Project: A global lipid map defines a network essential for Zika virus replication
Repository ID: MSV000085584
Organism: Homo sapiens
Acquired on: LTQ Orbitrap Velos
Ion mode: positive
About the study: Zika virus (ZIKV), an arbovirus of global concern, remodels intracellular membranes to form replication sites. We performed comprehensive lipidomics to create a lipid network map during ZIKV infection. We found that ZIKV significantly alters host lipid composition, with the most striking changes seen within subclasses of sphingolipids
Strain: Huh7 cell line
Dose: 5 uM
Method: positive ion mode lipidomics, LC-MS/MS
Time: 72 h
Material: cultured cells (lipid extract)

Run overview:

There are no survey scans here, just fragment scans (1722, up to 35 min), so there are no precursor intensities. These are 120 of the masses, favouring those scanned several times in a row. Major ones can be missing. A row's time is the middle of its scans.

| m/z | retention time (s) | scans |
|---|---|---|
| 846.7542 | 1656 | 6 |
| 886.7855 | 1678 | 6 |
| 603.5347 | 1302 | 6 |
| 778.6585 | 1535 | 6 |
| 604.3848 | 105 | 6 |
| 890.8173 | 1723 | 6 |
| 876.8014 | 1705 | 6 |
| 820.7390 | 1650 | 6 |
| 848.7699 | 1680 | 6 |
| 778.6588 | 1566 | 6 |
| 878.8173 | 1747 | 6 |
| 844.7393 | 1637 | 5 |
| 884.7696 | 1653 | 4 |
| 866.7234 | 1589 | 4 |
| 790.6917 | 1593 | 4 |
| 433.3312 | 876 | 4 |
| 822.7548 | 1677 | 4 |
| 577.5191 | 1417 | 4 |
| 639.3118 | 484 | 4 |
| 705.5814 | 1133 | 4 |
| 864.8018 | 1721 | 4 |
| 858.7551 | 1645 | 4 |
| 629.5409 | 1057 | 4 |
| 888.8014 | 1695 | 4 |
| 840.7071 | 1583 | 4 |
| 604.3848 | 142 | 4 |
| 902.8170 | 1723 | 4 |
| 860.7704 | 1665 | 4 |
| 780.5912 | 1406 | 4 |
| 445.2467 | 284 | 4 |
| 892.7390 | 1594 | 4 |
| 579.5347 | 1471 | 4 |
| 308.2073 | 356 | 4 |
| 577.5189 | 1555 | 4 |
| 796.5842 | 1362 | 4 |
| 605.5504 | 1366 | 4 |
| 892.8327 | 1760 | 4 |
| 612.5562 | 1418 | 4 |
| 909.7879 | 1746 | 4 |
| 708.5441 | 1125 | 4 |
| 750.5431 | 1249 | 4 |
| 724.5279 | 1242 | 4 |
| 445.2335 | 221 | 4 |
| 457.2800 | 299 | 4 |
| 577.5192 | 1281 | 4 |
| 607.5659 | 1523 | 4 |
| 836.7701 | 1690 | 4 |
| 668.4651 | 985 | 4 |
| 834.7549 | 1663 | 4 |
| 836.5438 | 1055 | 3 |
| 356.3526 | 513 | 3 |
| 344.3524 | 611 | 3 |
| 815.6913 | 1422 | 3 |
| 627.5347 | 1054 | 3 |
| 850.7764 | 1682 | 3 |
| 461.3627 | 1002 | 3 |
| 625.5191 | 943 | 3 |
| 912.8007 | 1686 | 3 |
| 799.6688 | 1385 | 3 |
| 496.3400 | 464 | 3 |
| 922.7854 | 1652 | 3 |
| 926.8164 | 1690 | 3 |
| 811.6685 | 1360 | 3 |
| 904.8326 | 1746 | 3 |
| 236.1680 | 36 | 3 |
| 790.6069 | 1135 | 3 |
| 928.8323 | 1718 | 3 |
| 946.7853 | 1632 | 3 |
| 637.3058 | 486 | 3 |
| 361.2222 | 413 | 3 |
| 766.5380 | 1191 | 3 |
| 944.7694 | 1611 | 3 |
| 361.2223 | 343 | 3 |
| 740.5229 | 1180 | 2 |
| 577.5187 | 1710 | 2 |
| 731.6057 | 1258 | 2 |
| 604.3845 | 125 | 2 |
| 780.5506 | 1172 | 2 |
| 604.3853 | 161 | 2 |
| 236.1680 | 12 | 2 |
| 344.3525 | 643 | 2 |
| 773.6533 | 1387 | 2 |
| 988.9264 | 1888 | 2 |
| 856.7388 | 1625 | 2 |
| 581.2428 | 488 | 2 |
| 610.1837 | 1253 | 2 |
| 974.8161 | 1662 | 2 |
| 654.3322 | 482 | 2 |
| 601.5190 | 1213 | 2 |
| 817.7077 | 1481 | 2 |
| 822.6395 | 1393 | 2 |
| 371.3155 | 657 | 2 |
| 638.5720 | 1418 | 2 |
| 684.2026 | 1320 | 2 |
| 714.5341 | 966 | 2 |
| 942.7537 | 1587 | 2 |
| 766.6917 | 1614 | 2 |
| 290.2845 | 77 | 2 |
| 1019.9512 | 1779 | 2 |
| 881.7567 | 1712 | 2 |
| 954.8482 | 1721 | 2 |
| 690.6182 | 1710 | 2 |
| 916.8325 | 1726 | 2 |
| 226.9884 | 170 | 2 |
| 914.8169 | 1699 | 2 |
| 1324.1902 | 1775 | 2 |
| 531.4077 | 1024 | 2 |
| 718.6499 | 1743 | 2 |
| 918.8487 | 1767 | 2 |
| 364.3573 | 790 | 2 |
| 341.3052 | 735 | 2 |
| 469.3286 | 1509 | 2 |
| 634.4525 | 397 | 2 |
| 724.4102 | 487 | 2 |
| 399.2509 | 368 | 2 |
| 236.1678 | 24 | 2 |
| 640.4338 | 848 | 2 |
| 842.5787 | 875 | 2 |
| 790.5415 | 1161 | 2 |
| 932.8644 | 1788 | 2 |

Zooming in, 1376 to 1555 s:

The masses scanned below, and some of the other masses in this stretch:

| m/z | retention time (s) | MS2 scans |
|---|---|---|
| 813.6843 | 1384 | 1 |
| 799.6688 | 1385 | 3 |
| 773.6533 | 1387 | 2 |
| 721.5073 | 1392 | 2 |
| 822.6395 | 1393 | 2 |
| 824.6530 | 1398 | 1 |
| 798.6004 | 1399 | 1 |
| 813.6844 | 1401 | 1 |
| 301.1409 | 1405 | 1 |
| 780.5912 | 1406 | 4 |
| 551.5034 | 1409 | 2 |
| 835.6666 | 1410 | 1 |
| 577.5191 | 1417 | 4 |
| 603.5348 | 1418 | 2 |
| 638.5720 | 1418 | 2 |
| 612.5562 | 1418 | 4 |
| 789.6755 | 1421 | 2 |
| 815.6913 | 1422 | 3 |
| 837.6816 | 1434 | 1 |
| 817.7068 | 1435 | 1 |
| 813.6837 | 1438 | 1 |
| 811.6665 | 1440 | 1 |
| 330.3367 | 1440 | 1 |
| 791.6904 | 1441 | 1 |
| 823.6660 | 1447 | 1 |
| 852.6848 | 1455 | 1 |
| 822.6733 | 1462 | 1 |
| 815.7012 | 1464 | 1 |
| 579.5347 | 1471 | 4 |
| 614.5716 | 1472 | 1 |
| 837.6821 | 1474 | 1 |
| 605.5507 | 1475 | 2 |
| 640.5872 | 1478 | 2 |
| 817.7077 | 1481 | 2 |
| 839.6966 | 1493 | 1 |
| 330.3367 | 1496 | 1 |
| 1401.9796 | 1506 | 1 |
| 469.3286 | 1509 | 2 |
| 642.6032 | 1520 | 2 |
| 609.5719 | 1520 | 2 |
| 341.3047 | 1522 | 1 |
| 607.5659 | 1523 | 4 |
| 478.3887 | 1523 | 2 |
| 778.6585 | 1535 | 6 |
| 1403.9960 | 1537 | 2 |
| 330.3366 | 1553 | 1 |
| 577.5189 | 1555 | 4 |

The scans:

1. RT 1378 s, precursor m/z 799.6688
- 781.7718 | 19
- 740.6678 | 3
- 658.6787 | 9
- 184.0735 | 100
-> Fragments are those of a sphingomyelin. Mass fits SM 41:2;O2, C46H91N2O6P, as [M+H]+. Only the total of carbons and double bonds is known.
Peak assignments:
- 184.0735 C5H15NO4P+

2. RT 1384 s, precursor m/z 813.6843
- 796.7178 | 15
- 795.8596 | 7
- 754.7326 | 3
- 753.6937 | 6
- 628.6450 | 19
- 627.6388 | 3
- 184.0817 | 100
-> Best ion formula, uncertain: C47H94N2O6P+. This scan alone may not settle the call.

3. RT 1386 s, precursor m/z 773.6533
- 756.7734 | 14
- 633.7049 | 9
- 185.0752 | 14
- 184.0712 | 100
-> Ion formula C44H90N2O6P+; adduct and structure open.

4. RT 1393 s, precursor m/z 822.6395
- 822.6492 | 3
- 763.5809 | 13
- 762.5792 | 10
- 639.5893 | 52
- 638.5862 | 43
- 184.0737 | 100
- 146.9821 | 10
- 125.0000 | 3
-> Tentatively the lipid PC O-40:5 (C48H88NO7P, [M+H]+). (p = 0.55).
Peak assignments:
- 184.0737 C5H15NO4P+
- 638.5862 C43H76NO2+
- 639.5893 C47H75+
- 762.5792 C45H81NO6P+

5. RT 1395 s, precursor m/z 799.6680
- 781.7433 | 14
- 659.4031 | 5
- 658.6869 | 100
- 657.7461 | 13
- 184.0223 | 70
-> Tentatively the lipid PE-Cer 44:1;O3 (C46H93N2O7P, [M+H-H2O]+). This scan alone may not settle the call. (p = 0.69).
Peak assignments:
- 658.6869 C45H88NO+

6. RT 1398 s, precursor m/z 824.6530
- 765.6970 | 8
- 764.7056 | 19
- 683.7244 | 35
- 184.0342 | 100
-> Best ion formula, uncertain: C48H91NO7P+. Some main peaks are unassigned, so the spectrum may be mixed.

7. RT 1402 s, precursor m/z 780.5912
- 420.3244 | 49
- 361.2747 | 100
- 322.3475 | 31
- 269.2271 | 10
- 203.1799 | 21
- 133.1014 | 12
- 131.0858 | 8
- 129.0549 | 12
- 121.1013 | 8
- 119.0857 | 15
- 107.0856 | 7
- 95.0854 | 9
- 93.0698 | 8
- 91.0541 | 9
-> Ion formula C45H83NO7P+; adduct and structure open. (p = 1.00). Likely class: Glycerophospholipids.
Peak assignments:
- 91.0541 C7H7+
- 93.0698 C7H9+
- 95.0854 C7H11+
- 107.0856 C8H11+
- 119.0857 C9H11+
- 121.1013 C9H13+
- 129.0549 C6H9O3+
- 131.0858 C10H11+
- 133.1014 C10H13+
- 203.1799 C15H23+
- 269.2271 C20H29+
- 322.3475 C22H44N+
- 361.2747 C23H37O3+
- 420.3244 C22H47NO4P+

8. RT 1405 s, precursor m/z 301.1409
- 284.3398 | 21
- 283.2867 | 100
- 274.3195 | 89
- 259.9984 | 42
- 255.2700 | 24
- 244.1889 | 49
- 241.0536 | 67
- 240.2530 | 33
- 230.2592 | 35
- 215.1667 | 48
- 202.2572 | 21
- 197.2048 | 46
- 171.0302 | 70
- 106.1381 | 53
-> Ion formula C16H22NaO4+; adduct and structure open. This ion alone may not settle the call. Some main peaks are unassigned, so the spectrum may be mixed.

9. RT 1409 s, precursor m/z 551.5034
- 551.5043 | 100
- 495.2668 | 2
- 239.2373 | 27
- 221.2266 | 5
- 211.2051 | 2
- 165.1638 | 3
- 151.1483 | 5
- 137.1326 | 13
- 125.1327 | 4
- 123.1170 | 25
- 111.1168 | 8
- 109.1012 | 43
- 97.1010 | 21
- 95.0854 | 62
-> Ion formula C35H67O4+; adduct and structure open. (p = 1.00). Likely class: Glycerolipids.
Peak assignments:
- 95.0854 C7H11+
- 97.1010 C7H13+
- 109.1012 C8H13+
- 111.1168 C8H15+
- 123.1170 C9H15+
- 125.1327 C9H17+
- 137.1326 C10H17+
- 151.1483 C11H19+
- 165.1638 C12H21+
- 221.2266 C16H29+
- 239.2373 C16H31O+
- 551.5043 C35H67O4+ (precursor)

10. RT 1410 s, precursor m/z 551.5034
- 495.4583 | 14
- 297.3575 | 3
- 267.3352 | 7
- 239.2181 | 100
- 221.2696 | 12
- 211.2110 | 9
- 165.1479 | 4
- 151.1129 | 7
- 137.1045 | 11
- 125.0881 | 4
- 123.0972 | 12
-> Best ion formula, uncertain: C35H67O4+.

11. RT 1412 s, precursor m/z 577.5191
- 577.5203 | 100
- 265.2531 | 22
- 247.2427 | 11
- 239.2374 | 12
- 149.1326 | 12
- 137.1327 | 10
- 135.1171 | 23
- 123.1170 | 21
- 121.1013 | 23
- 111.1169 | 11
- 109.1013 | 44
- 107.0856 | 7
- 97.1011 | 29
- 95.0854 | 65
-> Ion formula C37H69O4+; adduct and structure open. (p = 1.00). Likely class: Glycerolipids.
Peak assignments:
- 95.0854 C7H11+
- 97.1011 C7H13+
- 107.0856 C8H11+
- 109.1013 C8H13+
- 111.1169 C8H15+
- 121.1013 C9H13+
- 123.1170 C9H15+
- 135.1171 C10H15+
- 137.1327 C10H17+
- 149.1326 C11H17+
- 239.2374 C16H31O+
- 247.2427 C18H31+
- 265.2531 C18H33O+
- 577.5203 C37H69O4+ (precursor)

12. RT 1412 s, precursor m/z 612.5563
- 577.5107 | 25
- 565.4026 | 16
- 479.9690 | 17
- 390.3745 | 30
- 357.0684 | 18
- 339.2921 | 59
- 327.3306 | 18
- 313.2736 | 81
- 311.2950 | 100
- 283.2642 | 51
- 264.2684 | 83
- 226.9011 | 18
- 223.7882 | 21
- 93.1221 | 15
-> Ion formula C37H74NO5+; adduct and structure open. (p = 1.00). Likely class: Glycerolipids.
Peak assignments:
- 264.2684 C18H34N+
- 283.2642 C18H35O2+
- 311.2950 C20H39O2+
- 313.2736 C19H37O3+

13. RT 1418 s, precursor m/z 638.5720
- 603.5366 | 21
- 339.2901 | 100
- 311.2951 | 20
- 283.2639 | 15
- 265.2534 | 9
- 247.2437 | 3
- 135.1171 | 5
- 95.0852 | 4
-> The fragments point to diacylglycerol: DG 18:1_18:1, C39H72O5, [M+NH4]+.
Peak assignments:
- 95.0852 C7H11+
- 135.1171 C10H15+
- 265.2534 C18H33O+
- 283.2639 C18H35O2+
- 311.2951 C20H39O2+
- 339.2901 C21H39O3+
- 603.5366 C39H71O4+

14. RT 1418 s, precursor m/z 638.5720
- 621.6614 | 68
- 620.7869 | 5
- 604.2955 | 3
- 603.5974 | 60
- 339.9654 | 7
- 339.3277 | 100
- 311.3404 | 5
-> Best ion formula, uncertain: C39H76NO5+. Some main peaks are unassigned, so the spectrum may be mixed.

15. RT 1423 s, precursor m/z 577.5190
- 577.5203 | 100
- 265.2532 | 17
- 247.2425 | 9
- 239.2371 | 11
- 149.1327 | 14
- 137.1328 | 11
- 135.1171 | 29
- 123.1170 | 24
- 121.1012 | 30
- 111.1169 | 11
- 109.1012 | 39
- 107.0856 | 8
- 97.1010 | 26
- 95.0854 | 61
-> Ion formula C37H69O4+; adduct and structure open. (p = 1.00).
Peak assignments:
- 95.0854 C7H11+
- 97.1010 C7H13+
- 107.0856 C8H11+
- 109.1012 C8H13+
- 111.1169 C8H15+
- 121.1012 C9H13+
- 123.1170 C9H15+
- 135.1171 C10H15+
- 137.1328 C10H17+
- 149.1327 C11H17+
- 239.2371 C16H31O+
- 247.2425 C18H31+
- 265.2532 C18H33O+
- 577.5203 C37H69O4+ (precursor)

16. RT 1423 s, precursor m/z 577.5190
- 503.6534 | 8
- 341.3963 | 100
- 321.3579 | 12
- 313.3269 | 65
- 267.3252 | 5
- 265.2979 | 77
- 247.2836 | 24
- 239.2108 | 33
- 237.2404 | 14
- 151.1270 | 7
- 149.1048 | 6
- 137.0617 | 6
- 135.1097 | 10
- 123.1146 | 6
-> Ion formula C37H69O4+; adduct and structure open. This scan alone may not settle the call. Some main peaks are unassigned, so the spectrum may be mixed.

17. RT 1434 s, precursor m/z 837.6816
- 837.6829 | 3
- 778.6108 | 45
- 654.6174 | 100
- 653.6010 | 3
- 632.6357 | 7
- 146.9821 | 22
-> Probably SM 42:1;O2, C47H95N2O6P, as [M+Na]+. (p = 0.83).
Peak assignments:
- 146.9821 C2H5NaO4P+
- 632.6357 C42H82NO2+
- 778.6108 C44H86NNaO6P+
- 837.6829 C47H95N2NaO6P+ (precursor)

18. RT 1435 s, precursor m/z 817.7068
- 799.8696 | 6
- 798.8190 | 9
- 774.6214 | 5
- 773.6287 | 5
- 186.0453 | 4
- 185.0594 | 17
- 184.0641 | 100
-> Best ion formula, uncertain: C47H96N2O6P+. The selected precursor is its M+2 isotope peak.

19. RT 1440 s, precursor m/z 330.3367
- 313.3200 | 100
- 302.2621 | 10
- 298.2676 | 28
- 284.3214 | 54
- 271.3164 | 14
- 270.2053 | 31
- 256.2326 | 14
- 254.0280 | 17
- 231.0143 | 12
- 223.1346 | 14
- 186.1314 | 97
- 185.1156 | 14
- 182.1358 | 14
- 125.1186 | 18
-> Best ion formula, uncertain: C20H44NO2+.

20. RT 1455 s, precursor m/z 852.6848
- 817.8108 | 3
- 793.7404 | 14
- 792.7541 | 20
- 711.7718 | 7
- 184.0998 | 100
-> Best ion formula, uncertain: C50H95NO7P+. This scan alone may not settle the call.

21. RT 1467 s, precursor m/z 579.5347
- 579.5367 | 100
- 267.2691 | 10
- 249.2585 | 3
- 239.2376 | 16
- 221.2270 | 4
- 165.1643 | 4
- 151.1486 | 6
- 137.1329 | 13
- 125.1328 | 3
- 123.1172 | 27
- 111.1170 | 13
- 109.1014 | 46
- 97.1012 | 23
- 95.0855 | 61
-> Ion formula C37H71O4+; adduct and structure open. (p = 1.00).
Peak assignments:
- 95.0855 C7H11+
- 97.1012 C7H13+
- 109.1014 C8H13+
- 111.1170 C8H15+
- 123.1172 C9H15+
- 125.1328 C9H17+
- 137.1329 C10H17+
- 151.1486 C11H19+
- 165.1643 C12H21+
- 221.2270 C16H29+
- 239.2376 C16H31O+
- 249.2585 C18H33+
- 267.2691 C18H35O+
- 579.5367 C37H71O4+ (precursor)

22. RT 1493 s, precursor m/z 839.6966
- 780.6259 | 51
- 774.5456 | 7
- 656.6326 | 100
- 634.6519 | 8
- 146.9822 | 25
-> Likely formula C47H97N2O6P ([M+Na]+, ion C47H97N2NaO6P+). (p = 0.75).
Peak assignments:
- 146.9822 C2H5NaO4P+
- 634.6519 C42H84NO2+
- 780.6259 C44H88NNaO6P+

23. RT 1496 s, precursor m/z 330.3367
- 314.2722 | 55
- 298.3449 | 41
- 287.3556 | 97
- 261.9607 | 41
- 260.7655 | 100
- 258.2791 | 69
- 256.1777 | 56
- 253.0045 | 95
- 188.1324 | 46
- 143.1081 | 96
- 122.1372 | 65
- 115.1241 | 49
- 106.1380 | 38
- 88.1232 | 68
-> Best ion formula, uncertain: C20H44NO2+.

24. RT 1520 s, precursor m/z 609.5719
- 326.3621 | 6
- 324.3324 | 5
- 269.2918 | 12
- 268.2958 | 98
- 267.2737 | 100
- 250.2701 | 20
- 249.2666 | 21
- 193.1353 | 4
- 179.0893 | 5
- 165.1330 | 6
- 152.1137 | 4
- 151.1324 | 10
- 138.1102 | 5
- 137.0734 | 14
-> Best ion formula, uncertain: C39H75O4+. The selected precursor is its M+2 isotope peak.

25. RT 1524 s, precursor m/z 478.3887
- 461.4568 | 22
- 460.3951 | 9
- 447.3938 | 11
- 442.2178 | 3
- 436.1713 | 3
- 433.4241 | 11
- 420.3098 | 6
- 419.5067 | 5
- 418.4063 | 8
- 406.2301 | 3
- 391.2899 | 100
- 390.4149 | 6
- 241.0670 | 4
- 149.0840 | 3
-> Best ion formula, uncertain: C29H52NO4+. Some main peaks are unassigned, so the spectrum may be mixed.

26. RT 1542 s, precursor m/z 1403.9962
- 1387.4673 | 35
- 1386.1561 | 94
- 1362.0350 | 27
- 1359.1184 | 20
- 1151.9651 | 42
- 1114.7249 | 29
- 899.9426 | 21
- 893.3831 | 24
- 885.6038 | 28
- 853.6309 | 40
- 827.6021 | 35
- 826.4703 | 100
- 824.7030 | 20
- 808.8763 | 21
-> Best ion formula, uncertain: C77H145O17P2+. This ion alone may not settle the call.

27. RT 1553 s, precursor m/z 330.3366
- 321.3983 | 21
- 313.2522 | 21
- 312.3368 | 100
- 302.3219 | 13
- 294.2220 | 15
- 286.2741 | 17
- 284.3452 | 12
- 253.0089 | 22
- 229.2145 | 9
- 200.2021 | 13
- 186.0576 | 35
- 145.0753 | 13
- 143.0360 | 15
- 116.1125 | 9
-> Best ion formula, uncertain: C20H44NO2+.

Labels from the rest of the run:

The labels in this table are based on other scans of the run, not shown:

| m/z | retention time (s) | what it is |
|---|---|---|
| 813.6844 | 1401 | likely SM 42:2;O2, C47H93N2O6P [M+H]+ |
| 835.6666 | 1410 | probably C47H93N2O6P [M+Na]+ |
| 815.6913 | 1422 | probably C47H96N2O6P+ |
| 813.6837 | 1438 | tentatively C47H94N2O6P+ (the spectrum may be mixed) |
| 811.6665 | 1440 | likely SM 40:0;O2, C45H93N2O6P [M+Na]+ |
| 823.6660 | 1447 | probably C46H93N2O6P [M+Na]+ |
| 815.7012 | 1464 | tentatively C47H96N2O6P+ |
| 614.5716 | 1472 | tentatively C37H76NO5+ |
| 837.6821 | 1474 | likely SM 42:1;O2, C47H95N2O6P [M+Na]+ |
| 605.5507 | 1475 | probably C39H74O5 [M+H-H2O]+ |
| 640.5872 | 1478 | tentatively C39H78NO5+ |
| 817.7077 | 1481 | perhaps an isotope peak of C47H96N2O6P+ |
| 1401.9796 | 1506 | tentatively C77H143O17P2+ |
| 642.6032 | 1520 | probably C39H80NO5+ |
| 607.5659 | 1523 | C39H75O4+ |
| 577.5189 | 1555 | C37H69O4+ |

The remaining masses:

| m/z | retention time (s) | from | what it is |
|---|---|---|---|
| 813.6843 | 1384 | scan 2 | tentatively C47H94N2O6P+ |
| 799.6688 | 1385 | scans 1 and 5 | SM 41:2;O2, C46H91N2O6P [M+H]+ |
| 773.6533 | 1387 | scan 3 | probably C44H90N2O6P+ |
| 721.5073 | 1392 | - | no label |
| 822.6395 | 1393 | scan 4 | tentatively PC O-40:5, C48H88NO7P [M+H]+ |
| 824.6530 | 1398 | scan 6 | tentatively C48H91NO7P+ (the spectrum may be mixed) |
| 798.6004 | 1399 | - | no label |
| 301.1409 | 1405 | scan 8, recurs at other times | probably C16H22NaO4+ (the spectrum may be mixed) (perhaps background, or a peak's tail) |
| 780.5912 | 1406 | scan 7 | C45H83NO7P+ |
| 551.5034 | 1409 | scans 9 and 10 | C35H67O4+ |
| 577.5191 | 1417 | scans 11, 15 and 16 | C37H69O4+ |
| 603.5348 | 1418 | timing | probably [M+H-H2O]+ of the molecule that gives 638.5720 (DG 18:1_18:1) |
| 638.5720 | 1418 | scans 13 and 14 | DG 18:1_18:1, C39H72O5 [M+NH4]+ |
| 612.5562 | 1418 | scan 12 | C37H74NO5+ |
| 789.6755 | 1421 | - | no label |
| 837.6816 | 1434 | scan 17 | likely SM 42:1;O2, C47H95N2O6P [M+Na]+ |
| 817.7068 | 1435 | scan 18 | perhaps an isotope peak of C47H96N2O6P+ |
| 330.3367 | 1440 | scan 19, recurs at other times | tentatively C20H44NO2+ (perhaps background, or a peak's tail) |
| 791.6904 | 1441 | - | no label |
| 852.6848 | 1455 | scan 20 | tentatively C50H95NO7P+ |
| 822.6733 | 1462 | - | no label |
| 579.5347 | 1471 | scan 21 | C37H71O4+ |
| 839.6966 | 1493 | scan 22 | probably C47H97N2O6P [M+Na]+ |
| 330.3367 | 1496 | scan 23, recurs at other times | tentatively C20H44NO2+ (perhaps background, or a peak's tail) |
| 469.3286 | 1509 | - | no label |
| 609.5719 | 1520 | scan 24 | perhaps an isotope peak of C39H75O4+ |
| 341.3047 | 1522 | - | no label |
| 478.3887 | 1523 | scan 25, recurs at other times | tentatively C29H52NO4+ (the spectrum may be mixed) (perhaps background, or a peak's tail) |
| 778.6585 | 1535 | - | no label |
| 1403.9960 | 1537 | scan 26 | tentatively C77H145O17P2+ |
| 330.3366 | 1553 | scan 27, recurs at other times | tentatively C20H44NO2+ (perhaps background, or a peak's tail) |

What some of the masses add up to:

- At 1418 s, 2 masses probably come from one molecule, DG 18:1_18:1 (C39H72O5): 638.5720 [M+NH4]+ and 603.5348 [M+H-H2O]+.